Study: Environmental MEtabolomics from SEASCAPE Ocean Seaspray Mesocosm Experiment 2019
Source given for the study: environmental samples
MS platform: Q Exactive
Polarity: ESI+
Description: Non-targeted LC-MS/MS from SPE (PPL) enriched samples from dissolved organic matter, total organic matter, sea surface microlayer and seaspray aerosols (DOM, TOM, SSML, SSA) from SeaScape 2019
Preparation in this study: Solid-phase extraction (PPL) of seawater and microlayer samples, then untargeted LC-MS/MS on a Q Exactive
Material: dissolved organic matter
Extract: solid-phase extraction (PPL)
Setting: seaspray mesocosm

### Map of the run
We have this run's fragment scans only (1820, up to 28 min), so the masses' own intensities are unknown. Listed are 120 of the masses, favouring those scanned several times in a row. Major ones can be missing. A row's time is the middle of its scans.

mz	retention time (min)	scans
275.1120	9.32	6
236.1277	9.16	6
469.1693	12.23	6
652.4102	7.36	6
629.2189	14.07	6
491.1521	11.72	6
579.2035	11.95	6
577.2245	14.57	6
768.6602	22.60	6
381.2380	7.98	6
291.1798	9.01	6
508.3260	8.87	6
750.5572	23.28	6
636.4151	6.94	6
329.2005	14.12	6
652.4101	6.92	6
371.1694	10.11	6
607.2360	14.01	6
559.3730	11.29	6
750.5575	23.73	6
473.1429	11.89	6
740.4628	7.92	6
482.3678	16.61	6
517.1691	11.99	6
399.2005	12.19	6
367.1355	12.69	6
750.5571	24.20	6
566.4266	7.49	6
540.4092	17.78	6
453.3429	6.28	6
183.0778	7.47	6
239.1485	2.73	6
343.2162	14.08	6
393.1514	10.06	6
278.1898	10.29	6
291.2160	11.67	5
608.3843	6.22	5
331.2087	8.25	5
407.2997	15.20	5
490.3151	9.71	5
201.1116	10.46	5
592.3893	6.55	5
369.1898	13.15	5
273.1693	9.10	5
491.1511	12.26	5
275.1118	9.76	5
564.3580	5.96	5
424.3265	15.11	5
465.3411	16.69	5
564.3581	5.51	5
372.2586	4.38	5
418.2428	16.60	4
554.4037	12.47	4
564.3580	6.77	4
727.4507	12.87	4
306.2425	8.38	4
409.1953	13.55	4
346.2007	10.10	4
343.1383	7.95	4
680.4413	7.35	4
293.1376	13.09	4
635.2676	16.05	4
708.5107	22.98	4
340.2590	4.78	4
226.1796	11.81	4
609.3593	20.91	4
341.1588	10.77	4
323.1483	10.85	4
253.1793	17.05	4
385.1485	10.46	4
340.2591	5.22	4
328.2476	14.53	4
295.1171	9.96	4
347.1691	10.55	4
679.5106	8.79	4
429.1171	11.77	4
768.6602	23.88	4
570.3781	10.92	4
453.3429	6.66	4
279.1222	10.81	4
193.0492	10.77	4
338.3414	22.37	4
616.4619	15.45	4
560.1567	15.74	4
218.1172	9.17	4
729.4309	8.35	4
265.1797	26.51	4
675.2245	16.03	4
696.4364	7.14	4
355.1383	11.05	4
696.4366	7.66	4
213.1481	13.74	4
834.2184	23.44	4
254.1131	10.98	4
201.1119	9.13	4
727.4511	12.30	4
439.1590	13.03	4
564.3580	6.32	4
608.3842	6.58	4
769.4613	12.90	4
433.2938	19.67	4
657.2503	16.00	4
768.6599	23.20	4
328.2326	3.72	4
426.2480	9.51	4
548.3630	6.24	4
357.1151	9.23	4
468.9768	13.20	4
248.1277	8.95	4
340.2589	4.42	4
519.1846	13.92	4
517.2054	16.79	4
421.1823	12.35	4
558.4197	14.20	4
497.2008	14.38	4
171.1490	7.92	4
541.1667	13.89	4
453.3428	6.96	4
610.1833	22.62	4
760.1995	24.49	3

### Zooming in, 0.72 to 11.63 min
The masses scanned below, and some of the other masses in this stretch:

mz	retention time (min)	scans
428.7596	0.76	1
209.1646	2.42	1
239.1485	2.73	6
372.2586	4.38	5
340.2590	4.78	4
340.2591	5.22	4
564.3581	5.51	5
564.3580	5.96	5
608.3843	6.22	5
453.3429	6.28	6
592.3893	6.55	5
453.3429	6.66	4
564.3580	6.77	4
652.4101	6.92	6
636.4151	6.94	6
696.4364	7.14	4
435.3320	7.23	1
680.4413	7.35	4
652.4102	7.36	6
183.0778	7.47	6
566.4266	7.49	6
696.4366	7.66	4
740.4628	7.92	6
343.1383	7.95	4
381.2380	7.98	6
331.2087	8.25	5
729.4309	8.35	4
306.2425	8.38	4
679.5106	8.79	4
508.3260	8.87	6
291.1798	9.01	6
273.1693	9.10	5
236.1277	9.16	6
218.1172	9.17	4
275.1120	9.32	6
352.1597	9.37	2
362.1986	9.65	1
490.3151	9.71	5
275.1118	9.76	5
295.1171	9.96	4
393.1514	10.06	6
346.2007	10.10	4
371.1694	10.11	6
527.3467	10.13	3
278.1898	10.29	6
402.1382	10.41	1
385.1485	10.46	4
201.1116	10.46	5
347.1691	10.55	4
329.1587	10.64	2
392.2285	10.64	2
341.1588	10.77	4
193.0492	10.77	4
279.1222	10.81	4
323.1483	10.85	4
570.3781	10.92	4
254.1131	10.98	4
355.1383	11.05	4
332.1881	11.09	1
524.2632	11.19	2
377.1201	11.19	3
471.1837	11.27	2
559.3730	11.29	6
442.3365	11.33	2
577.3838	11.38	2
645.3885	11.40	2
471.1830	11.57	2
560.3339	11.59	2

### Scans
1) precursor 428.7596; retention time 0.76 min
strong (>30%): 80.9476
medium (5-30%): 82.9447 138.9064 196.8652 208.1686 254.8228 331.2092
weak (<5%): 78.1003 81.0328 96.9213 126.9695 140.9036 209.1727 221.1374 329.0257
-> Reads as inorganic or metal-containing ion. Confidence 0.80.

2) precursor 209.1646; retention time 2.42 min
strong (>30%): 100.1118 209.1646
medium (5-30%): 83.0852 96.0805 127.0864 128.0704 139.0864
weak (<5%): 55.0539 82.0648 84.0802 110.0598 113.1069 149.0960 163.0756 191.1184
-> Likely formula C12H20N2O ([M+H]+, ion C12H21N2O+). Confidence 0.88.
Peak formulas, by exact mass: m/z 209.1646 C12H21N2O+ precursor | m/z 139.0864 C7H11N2O+ (C5H10 lost) | m/z 127.0864 C6H11N2O+ (C6H10 lost) | m/z 113.1069 C6H13N2+ (C6H8O lost) | m/z 110.0598 C6H8NO+ (C6H13N lost) | m/z 100.1118 C6H14N+ (C6H7NO lost) | m/z 96.0805 C6H10N+ (C6H11NO lost) | m/z 83.0852 C6H11+ (C6H10N2O lost) | m/z 82.0648 C5H8N+ (C7H13NO lost)

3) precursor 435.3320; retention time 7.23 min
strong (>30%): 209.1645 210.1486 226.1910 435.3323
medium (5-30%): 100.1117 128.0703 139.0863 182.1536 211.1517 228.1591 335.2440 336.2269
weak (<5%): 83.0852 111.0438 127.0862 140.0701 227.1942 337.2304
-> Ion formula probably C24H43N4O3+. Confidence 0.80.
Peak formulas, by exact mass: m/z 435.3323 C24H43N4O3+ precursor | m/z 336.2269 C18H30N3O3+ (C6H13N lost) | m/z 335.2440 C18H31N4O2+ (C6H12O lost) | m/z 228.1591 C12H22NO3+ | m/z 226.1910 C12H24N3O+ | m/z 210.1486 C12H20NO2+ | m/z 209.1645 C12H21N2O+ | m/z 182.1536 C11H20NO+ | m/z 139.0863 C7H11N2O+ | m/z 128.0703 C6H10NO2+ | m/z 127.0862 C6H11N2O+ | m/z 111.0438 C6H7O2+ | m/z 100.1117 C6H14N+

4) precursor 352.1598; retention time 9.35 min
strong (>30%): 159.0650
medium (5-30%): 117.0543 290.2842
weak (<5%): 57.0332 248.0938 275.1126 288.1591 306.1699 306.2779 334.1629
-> Likely formula C14H22O9 ([M+NH4]+, ion C14H26NO9+). Confidence 0.96.
Peak formulas, by exact mass: m/z 275.1126 C12H19O7+ (C2H7NO2 lost) | m/z 159.0650 C7H11O4+ (C7H15NO5 lost) | m/z 117.0543 C5H9O3+
Possible structures for C14H22O9 [M+NH4]+ (probability): [2-acetyloxy-3-(2,3-diacetyloxypropoxy)propyl] acetate, CC(=O)OCC(COCC(COC(C)=O)OC(C)=O)OC(C)=O 0.45 | CC(=O)OCC(COC(C)=O)OC(COC(C)=O)COC(C)=O 0.13 | CC(=O)OCC(COC(C)=O)OCC(COC(C)=O)OC(C)=O 0.09 | none of these 0.33

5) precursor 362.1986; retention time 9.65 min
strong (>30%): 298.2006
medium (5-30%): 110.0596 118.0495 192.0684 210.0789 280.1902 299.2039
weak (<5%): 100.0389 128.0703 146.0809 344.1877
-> Best formula C17H31NO5S as [M+H]+; not identified further.
Peak formulas, by exact mass: m/z 298.2006 C16H28NO4+ (CH4OS lost) | m/z 280.1902 C16H26NO3+ | m/z 210.0789 C7H16NO4S+ (C10H16O lost) | m/z 192.0684 C7H14NO3S+ (C10H18O2 lost) | m/z 118.0495 C4H8NO3+ | m/z 110.0596 C6H8NO+

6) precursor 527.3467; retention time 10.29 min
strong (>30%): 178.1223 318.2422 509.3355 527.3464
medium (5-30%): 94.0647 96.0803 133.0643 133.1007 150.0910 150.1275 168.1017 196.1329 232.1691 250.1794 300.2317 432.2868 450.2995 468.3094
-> The ion is C31H47N2O5+. Confidence 0.98.
Peak formulas, by exact mass: m/z 527.3464 C31H47N2O5+ precursor | m/z 509.3355 C31H45N2O4+ (H2O lost) | m/z 468.3094 C29H42NO4+ (C2H5NO lost) | m/z 450.2995 C29H40NO3+ (C2H7NO2 lost) | m/z 432.2868 C26H40O5+• | m/z 318.2422 C20H32NO2+ | m/z 300.2317 C20H30NO+ | m/z 250.1794 C15H24NO2+ | m/z 232.1691 C15H22NO+ | m/z 196.1329 C11H18NO2+ | m/z 178.1223 C11H16NO+ | m/z 168.1017 C9H14NO2+ | m/z 150.1275 C10H16N+ | m/z 150.0910 C9H12NO+ | m/z 133.1007 C10H13+ | m/z 133.0643 C9H9O+ | m/z 96.0803 C6H10N+ | m/z 94.0647 C6H8N+

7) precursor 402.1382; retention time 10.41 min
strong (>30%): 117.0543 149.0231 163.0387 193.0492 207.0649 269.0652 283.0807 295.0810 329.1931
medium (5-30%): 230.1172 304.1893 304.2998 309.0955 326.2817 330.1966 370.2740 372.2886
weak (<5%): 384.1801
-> The ion is C17H24NO10+. Confidence 0.99.
Peak formulas, by exact mass: m/z 309.0955 C15H17O7+ (C2H7NO3 lost) | m/z 295.0810 C14H15O7+ (C3H9NO3 lost) | m/z 283.0807 C13H15O7+ (C4H9NO3 lost) | m/z 269.0652 C12H13O7+ (C5H11NO3 lost) | m/z 230.1172 C14H16NO2+ (C3H8O8 lost) | m/z 207.0649 C11H11O4+ (C6H13NO6 lost) | m/z 193.0492 C10H9O4+ | m/z 163.0387 C9H7O3+ | m/z 149.0231 C8H5O3+ | m/z 117.0543 C5H9O3+

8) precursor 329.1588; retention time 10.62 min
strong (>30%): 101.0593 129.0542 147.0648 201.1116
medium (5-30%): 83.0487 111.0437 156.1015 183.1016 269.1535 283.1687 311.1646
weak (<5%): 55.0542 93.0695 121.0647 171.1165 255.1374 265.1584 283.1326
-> The ion is C16H25O7+. Confidence 0.99.
Peak formulas, by exact mass: m/z 201.1116 C10H17O4+ (C6H8O3 lost) | m/z 183.1016 C10H15O3+ (C6H10O4 lost) | m/z 147.0648 C6H11O4+ (C10H14O3 lost) | m/z 129.0542 C6H9O3+ | m/z 111.0437 C6H7O2+ | m/z 101.0593 C5H9O2+ | m/z 83.0487 C5H7O+
Possible structures for C16H26O8 [M+H-H2O]+ (probability): 6-[4-(5-carboxypentanoyloxy)butoxy]-6-oxohexanoic acid, O=C(O)CCCCC(=O)OCCCCOC(=O)CCCCC(=O)O 0.31 | 6-[3-(5-carboxypentanoyloxy)butoxy]-6-oxohexanoic acid, CC(CCOC(=O)CCCCC(=O)O)OC(=O)CCCCC(=O)O 0.12 | CC(COC(=O)CCCCC(=O)O)COC(=O)CCCCC(=O)O 0.12 | none of these 0.45

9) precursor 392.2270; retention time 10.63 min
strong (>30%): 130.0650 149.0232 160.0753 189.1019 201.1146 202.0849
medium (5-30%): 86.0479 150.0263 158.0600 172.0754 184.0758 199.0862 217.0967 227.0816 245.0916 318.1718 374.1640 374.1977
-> Ion formula probably C18H34NO8+. This spectrum alone may not be enough to confirm it. Confidence 0.69.
Peak formulas, by exact mass: m/z 202.0849 C12H12NO2+ | m/z 201.1146 C13H15NO+• | m/z 184.0758 C12H10NO+ | m/z 172.0754 C11H10NO+ | m/z 160.0753 C10H10NO+ | m/z 158.0600 C10H8NO+ | m/z 149.0232 C8H5O3+

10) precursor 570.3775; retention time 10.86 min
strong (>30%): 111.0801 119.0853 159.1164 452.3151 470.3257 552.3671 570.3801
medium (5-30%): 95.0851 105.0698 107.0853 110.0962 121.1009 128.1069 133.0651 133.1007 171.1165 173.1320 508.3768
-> The ion is C34H52NO6+. Confidence 0.93.
Peak formulas, by exact mass: m/z 570.3801 C34H52NO6+ precursor | m/z 552.3671 C34H50NO5+ (H2O lost) | m/z 508.3768 C33H50NO3+ (CH2O3 lost) | m/z 470.3257 C29H44NO4+ (C5H8O2 lost) | m/z 452.3151 C29H42NO3+ (C5H10O3 lost) | m/z 173.1320 C13H17+ | m/z 171.1165 C13H15+ | m/z 159.1164 C12H15+ | m/z 133.1007 C10H13+ | m/z 133.0651 C9H9O+ | m/z 128.1069 C7H14NO+ | m/z 121.1009 C9H13+ | m/z 119.0853 C9H11+ | m/z 111.0801 C7H11O+ | m/z 110.0962 C7H12N+ | m/z 107.0853 C8H11+ | m/z 105.0698 C8H9+ | m/z 95.0851 C7H11+

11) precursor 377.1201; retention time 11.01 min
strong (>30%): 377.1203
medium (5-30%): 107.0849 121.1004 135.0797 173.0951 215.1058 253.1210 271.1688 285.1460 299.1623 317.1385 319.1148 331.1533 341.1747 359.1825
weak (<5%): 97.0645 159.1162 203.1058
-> Likely formula C17H22O8 ([M+Na]+, ion C17H22NaO8+). Confidence 0.77.
Peak formulas, by exact mass: m/z 377.1203 C17H22NaO8+ precursor | m/z 319.1148 C15H20NaO6+ (C2H2O2 lost) | m/z 215.1058 C14H15O2+ (C3H7NaO6 lost) | m/z 203.1058 C13H15O2+ (C4H7NaO6 lost) | m/z 173.0951 C12H13O+ | m/z 159.1162 C12H15+ | m/z 135.0797 C9H11O+ | m/z 121.1004 C9H13+ | m/z 107.0849 C8H11+ | m/z 97.0645 C6H9O+
Possible structures for C17H22O8 [M+Na]+ (probability): Fusarenon X, CC(=O)OC1C(O)C2OC3C=C(C)C(=O)C(O)C3(CO)C1(C)C21CO1 0.18 | CC(=O)OC1C2C3CC(=O)OC3(C)CC2(O)C2(C)C(O)OC(=O)C12C 0.10 | none of these 0.72

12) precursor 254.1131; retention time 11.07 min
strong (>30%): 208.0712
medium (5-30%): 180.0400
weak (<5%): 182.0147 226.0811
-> Likely formula C11H15N3O4 ([M+H]+, ion C11H16N3O4+). Confidence 0.75.
Peak formulas, by exact mass: m/z 208.0712 C9H10N3O3+ (C2H6O lost) | m/z 180.0400 C7H6N3O3+ (C4H10O lost)
Possible structures for C11H15N3O4 [M+H]+ (probability): diethyl 2-[(1H-pyrazol-5-ylamino)methylidene]propanedioate, CCOC(=O)C(=CNc1ccn[nH]1)C(=O)OCC 0.06 | diethyl 2,6-diaminopyridine-3,5-dicarboxylate, CCOC(=O)c1cc(C(=O)OCC)c(N)nc1N 0.05 | none of these 0.89

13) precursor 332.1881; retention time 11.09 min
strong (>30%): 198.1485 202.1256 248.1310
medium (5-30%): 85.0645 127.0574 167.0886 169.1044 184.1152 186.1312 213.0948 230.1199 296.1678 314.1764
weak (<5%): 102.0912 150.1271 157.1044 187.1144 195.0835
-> Likely formula C16H29NO4S ([M+H]+, ion C16H30NO4S+). Confidence 0.91.
Peak formulas, by exact mass: m/z 296.1678 C16H26NO2S+ (2 H2O lost) | m/z 248.1310 C11H22NO3S+ (C5H8O lost) | m/z 230.1199 C11H20NO2S+ (C5H10O2 lost) | m/z 213.0948 C11H17O2S+ (C5H13NO2 lost) | m/z 202.1256 C10H20NOS+ (C6H10O3 lost) | m/z 198.1485 C11H20NO2+ (C5H10O2S lost) | m/z 187.1144 C10H19OS+ (C6H11NO3 lost) | m/z 186.1312 C10H20NS+ (C6H10O4 lost) | m/z 184.1152 C10H18NS+ (C6H12O4 lost) | m/z 169.1044 C10H17S+ (C6H13NO4 lost) | m/z 167.0886 C10H15S+ (C6H15NO4 lost) | m/z 157.1044 C9H17S+ (C7H13NO4 lost) | m/z 150.1271 C10H16N+ (C6H14O4S lost) | m/z 127.0574 C7H11S+ | m/z 102.0912 C5H12NO+ | m/z 85.0645 C5H9O+

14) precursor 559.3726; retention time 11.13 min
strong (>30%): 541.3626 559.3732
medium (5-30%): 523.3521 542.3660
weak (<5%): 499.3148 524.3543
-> Ion formula probably C32H51N2O6+. Confidence 0.57.
Peak formulas, by exact mass: m/z 559.3732 C32H51N2O6+ precursor | m/z 541.3626 C32H49N2O5+ (H2O lost) | m/z 523.3521 C32H47N2O4+ (2 H2O lost)
Possible structures for C32H50N2O6 [M+H]+ (probability): CC1CC(C)CC(C)C(O)C(C#N)=CC=CCC(C2CCCC2C(=O)N2CCOCC2)OC(=O)CC(O)C(C)C1 0.12 | CC1(C)CC(C(CC(=O)O)NC(=O)CON=C2C=C3CCC4C(CCC5(C)C4CCC5(C)O)C3(C)CC2)CCO1 0.04 | none of these 0.84

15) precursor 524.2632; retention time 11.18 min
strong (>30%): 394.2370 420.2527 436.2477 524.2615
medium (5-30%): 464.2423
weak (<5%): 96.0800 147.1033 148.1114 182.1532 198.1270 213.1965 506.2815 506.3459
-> Ion formula probably C30H38NO7+. Confidence 0.69.
Peak formulas, by exact mass: m/z 524.2615 C30H38NO7+ precursor | m/z 464.2423 C28H34NO5+ (C2H4O2 lost) | m/z 436.2477 C27H34NO4+ (C3H4O3 lost) | m/z 420.2527 C27H34NO3+ (C3H4O4 lost) | m/z 394.2370 C25H32NO3+ (C5H6O4 lost)

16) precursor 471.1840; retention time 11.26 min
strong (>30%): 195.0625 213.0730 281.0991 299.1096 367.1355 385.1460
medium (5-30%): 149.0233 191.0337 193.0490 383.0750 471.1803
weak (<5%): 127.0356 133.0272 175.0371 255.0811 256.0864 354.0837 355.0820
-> Likely CC(O)CC(=O)OC(C)CC(=O)OC(C)CC(=O)OC(C)CC(=O)OC(C)CC(=O)O (C20H32O11, [M+Na]+). Confidence 0.77. Class: Carboxylic acids and derivatives.
Peak formulas, by exact mass: m/z 471.1803 C20H32NaO11+ precursor | m/z 385.1460 C16H26NaO9+ (C4H6O2 lost) | m/z 367.1355 C16H24NaO8+ (C4H8O3 lost) | m/z 299.1096 C12H20NaO7+ (C8H12O4 lost) | m/z 281.0991 C12H18NaO6+ (C8H14O5 lost) | m/z 213.0730 C8H14NaO5+ | m/z 195.0625 C8H12NaO4+ | m/z 193.0490 C10H9O4+ | m/z 191.0337 C10H7O4+ | m/z 149.0233 C8H5O3+
Possible structures for C20H32O11 [M+Na]+ (probability): CC(O)CC(=O)OC(C)CC(=O)OC(C)CC(=O)OC(C)CC(=O)OC(C)CC(=O)O 0.77 | none of these 0.23

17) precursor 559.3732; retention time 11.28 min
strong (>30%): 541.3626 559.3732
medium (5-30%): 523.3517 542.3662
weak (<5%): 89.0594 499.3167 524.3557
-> Ion formula probably C32H51N2O6+. Confidence 0.57.
Peak formulas, by exact mass: m/z 559.3732 C32H51N2O6+ precursor | m/z 541.3626 C32H49N2O5+ (H2O lost) | m/z 523.3517 C32H47N2O4+ (2 H2O lost)
Possible structures for C32H50N2O6 [M+H]+ (probability): CC1CC(C)CC(C)C(O)C(C#N)=CC=CCC(C2CCCC2C(=O)N2CCOCC2)OC(=O)CC(O)C(C)C1 0.12 | CC1(C)CC(C(CC(=O)O)NC(=O)CON=C2C=C3CCC4C(CCC5(C)C4CCC5(C)O)C3(C)CC2)CCO1 0.04 | none of these 0.84

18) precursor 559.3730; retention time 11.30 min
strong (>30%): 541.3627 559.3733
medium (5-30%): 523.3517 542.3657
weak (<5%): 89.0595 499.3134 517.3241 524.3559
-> Ion formula probably C32H51N2O6+. Confidence 0.57.
Peak formulas, by exact mass: m/z 559.3733 C32H51N2O6+ precursor | m/z 541.3627 C32H49N2O5+ (H2O lost) | m/z 523.3517 C32H47N2O4+ (2 H2O lost)
Possible structures for C32H50N2O6 [M+H]+ (probability): CC1CC(C)CC(C)C(O)C(C#N)=CC=CCC(C2CCCC2C(=O)N2CCOCC2)OC(=O)CC(O)C(C)C1 0.12 | CC1(C)CC(C(CC(=O)O)NC(=O)CON=C2C=C3CCC4C(CCC5(C)C4CCC5(C)O)C3(C)CC2)CCO1 0.04 | none of these 0.84

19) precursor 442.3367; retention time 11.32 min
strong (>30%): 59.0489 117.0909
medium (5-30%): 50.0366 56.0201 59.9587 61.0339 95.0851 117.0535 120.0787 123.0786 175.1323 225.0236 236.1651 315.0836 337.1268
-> Likely PPG (7), CC(O)COC(C)COC(C)COC(C)COC(C)COC(C)COC(C)CO (C21H44O8, [M+NH4]+). Confidence 0.81.
Peak formulas, by exact mass: m/z 175.1323 C9H19O3+ | m/z 117.0909 C6H13O2+ | m/z 117.0535 C5H9O3+ | m/z 95.0851 C7H11+ | m/z 59.0489 C3H7O+
Possible structures for C21H44O8 [M+NH4]+ (probability): PPG (7), CC(O)COC(C)COC(C)COC(C)COC(C)COC(C)COC(C)CO 0.81 | CC(O)COCC(C)OCC(C)OCC(C)OCC(C)OCC(C)OCC(C)O 0.03 | none of these 0.16

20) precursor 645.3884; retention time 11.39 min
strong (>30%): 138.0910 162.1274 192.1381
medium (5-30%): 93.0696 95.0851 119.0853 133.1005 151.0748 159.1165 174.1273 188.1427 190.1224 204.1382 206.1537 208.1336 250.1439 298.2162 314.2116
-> Ranked ion formulas (unconfirmed): C39H53N2O6+, score 0.37. Small ions: 174.1273 C12H16N+, 162.1274 C11H16N+, 159.1165 C12H15+, 138.0910 C8H12NO+, 133.1005 C10H13+, 119.0853 C9H11+, 95.0851 C7H11+, 93.0696 C7H9+.

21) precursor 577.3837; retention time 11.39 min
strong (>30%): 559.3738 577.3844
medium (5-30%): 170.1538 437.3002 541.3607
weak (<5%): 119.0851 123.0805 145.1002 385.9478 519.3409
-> Ion formula probably C32H53N2O7+. Confidence 0.66.
Peak formulas, by exact mass: m/z 577.3844 C32H53N2O7+ precursor | m/z 559.3738 C32H51N2O6+ (H2O lost) | m/z 541.3607 C32H49N2O5+ (2 H2O lost) | m/z 519.3409 C29H47N2O6+ (C3H6O lost) | m/z 437.3002 C24H41N2O5+ (C8H12O2 lost) | m/z 170.1538 C10H20NO+ | m/z 145.1002 C11H13+ | m/z 123.0805 C8H11O+ | m/z 119.0851 C9H11+

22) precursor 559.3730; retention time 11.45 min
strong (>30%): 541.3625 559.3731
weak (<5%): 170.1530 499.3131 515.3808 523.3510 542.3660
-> Ion formula probably C32H51N2O6+. Confidence 0.57.
Peak formulas, by exact mass: m/z 559.3731 C32H51N2O6+ precursor | m/z 541.3625 C32H49N2O5+ (H2O lost) | m/z 523.3510 C32H47N2O4+ (2 H2O lost)
Possible structures for C32H50N2O6 [M+H]+ (probability): CC1CC(C)CC(C)C(O)C(C#N)=CC=CCC(C2CCCC2C(=O)N2CCOCC2)OC(=O)CC(O)C(C)C1 0.12 | CC1(C)CC(C(CC(=O)O)NC(=O)CON=C2C=C3CCC4C(CCC5(C)C4CCC5(C)O)C3(C)CC2)CCO1 0.04 | none of these 0.84

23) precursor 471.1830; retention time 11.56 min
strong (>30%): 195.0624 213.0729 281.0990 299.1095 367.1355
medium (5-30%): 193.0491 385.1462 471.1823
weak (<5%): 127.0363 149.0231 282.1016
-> Likely CC(O)CC(=O)OC(C)CC(=O)OC(C)CC(=O)OC(C)CC(=O)OC(C)CC(=O)O (C20H32O11, [M+Na]+). Confidence 0.78.
Peak formulas, by exact mass: m/z 471.1823 C20H32NaO11+ precursor | m/z 385.1462 C16H26NaO9+ (C4H6O2 lost) | m/z 367.1355 C16H24NaO8+ (C4H8O3 lost) | m/z 299.1095 C12H20NaO7+ (C8H12O4 lost) | m/z 281.0990 C12H18NaO6+ (C8H14O5 lost) | m/z 213.0729 C8H14NaO5+ | m/z 195.0624 C8H12NaO4+ | m/z 193.0491 C10H9O4+
Possible structures for C20H32O11 [M+Na]+ (probability): CC(O)CC(=O)OC(C)CC(=O)OC(C)CC(=O)OC(C)CC(=O)OC(C)CC(=O)O 0.78 | none of these 0.22

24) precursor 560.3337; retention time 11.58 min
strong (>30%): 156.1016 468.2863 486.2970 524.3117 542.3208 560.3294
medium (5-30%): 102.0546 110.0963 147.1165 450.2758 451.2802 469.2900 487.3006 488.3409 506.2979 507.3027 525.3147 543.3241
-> Precursor loses 2 H2O to 524.3117. Small ions: 156.1016 C8H14NO2+, 147.1165 C11H15+, 110.0963 C7H12N+, 102.0546 C4H8NO2+.

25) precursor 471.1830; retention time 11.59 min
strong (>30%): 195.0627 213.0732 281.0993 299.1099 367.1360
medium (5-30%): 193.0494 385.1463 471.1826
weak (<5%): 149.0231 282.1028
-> Likely CC(O)CC(=O)OC(C)CC(=O)OC(C)CC(=O)OC(C)CC(=O)OC(C)CC(=O)O (C20H32O11, [M+Na]+). Confidence 0.78.
Peak formulas, by exact mass: m/z 471.1826 C20H32NaO11+ precursor | m/z 385.1463 C16H26NaO9+ (C4H6O2 lost) | m/z 367.1360 C16H24NaO8+ (C4H8O3 lost) | m/z 299.1099 C12H20NaO7+ (C8H12O4 lost) | m/z 281.0993 C12H18NaO6+ (C8H14O5 lost) | m/z 213.0732 C8H14NaO5+ | m/z 195.0627 C8H12NaO4+ | m/z 193.0494 C10H9O4+
Possible structures for C20H32O11 [M+Na]+ (probability): CC(O)CC(=O)OC(C)CC(=O)OC(C)CC(=O)OC(C)CC(=O)OC(C)CC(=O)O 0.78 | none of these 0.22

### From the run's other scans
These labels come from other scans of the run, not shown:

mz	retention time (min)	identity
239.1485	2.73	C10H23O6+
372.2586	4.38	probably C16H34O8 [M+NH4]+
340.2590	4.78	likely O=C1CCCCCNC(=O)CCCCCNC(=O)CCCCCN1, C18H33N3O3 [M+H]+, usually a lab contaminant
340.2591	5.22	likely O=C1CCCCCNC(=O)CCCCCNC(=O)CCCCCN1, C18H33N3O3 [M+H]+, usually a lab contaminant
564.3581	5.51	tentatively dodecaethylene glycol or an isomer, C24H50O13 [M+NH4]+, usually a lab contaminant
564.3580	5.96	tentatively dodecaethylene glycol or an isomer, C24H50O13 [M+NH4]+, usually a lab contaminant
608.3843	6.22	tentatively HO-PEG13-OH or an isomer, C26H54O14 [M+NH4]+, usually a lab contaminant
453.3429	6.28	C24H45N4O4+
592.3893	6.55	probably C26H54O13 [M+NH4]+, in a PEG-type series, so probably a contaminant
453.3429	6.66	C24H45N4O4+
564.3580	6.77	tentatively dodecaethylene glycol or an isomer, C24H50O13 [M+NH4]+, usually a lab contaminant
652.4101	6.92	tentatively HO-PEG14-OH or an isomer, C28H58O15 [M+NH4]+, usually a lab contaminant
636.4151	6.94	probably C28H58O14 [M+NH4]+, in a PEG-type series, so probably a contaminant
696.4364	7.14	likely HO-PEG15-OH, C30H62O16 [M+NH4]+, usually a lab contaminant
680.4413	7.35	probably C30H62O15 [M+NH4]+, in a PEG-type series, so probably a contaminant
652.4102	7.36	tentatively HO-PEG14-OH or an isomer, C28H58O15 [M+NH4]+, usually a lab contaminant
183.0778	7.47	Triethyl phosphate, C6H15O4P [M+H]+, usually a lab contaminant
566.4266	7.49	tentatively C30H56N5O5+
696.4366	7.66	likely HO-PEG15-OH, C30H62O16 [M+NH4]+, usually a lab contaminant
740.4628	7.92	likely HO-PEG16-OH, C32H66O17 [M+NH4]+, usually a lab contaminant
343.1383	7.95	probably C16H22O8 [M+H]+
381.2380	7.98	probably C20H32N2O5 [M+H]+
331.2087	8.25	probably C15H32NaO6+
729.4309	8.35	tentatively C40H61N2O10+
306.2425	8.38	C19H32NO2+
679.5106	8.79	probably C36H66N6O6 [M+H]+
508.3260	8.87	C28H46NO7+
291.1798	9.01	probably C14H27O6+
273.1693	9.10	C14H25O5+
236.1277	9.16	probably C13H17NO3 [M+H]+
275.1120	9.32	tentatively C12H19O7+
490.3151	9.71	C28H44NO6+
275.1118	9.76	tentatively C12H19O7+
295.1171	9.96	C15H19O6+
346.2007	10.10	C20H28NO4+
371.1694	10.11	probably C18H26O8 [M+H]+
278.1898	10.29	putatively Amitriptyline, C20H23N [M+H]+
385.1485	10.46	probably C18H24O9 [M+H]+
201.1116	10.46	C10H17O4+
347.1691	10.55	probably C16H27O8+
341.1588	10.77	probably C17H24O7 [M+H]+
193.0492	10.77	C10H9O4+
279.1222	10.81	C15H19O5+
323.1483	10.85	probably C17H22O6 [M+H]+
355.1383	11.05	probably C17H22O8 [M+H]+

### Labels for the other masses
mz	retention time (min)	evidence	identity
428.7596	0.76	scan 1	probably an inorganic or metal-containing ion
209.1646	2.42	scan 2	probably C12H20N2O [M+H]+
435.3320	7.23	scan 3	tentatively C24H43N4O3+
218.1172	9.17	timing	probably [M+H-H2O]+ of the molecule that gives 236.1277 (C13H17NO3)
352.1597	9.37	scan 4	probably C14H22O9 [M+NH4]+
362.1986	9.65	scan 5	probably C17H31NO5S [M+H]+
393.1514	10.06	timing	probably [M+Na]+ of the molecule that gives 371.1694 (C18H26O8)
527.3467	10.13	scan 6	C31H47N2O5+
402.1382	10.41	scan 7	C17H24NO10+
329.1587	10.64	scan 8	C16H25O7+
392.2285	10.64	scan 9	tentatively C18H34NO8+
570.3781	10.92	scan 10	C34H52NO6+
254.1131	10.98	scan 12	probably C11H15N3O4 [M+H]+
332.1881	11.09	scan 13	probably C16H29NO4S [M+H]+
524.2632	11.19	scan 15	tentatively C30H38NO7+
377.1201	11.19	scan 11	probably C17H22O8 [M+Na]+
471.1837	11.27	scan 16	likely CC(O)CC(=O)OC(C)CC(=O)OC(C)CC(=O)OC(C)CC(=O)OC(C)CC(=O)O, C20H32O11 [M+Na]+
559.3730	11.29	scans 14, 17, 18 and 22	tentatively C32H51N2O6+
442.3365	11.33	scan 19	likely PPG (7), C21H44O8 [M+NH4]+, usually a lab contaminant
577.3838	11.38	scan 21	tentatively C32H53N2O7+
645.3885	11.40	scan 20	unknown
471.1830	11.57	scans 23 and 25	likely CC(O)CC(=O)OC(C)CC(=O)OC(C)CC(=O)OC(C)CC(=O)OC(C)CC(=O)O, C20H32O11 [M+Na]+
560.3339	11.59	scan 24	unknown

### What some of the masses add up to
- At 9.16 min, 2 masses probably come from one molecule, C13H17NO3: 236.1277 [M+H]+ and 218.1172 [M+H-H2O]+.
- At 10.11 min, 2 masses probably come from one molecule, C18H26O8: 371.1694 [M+H]+ and 393.1514 [M+Na]+.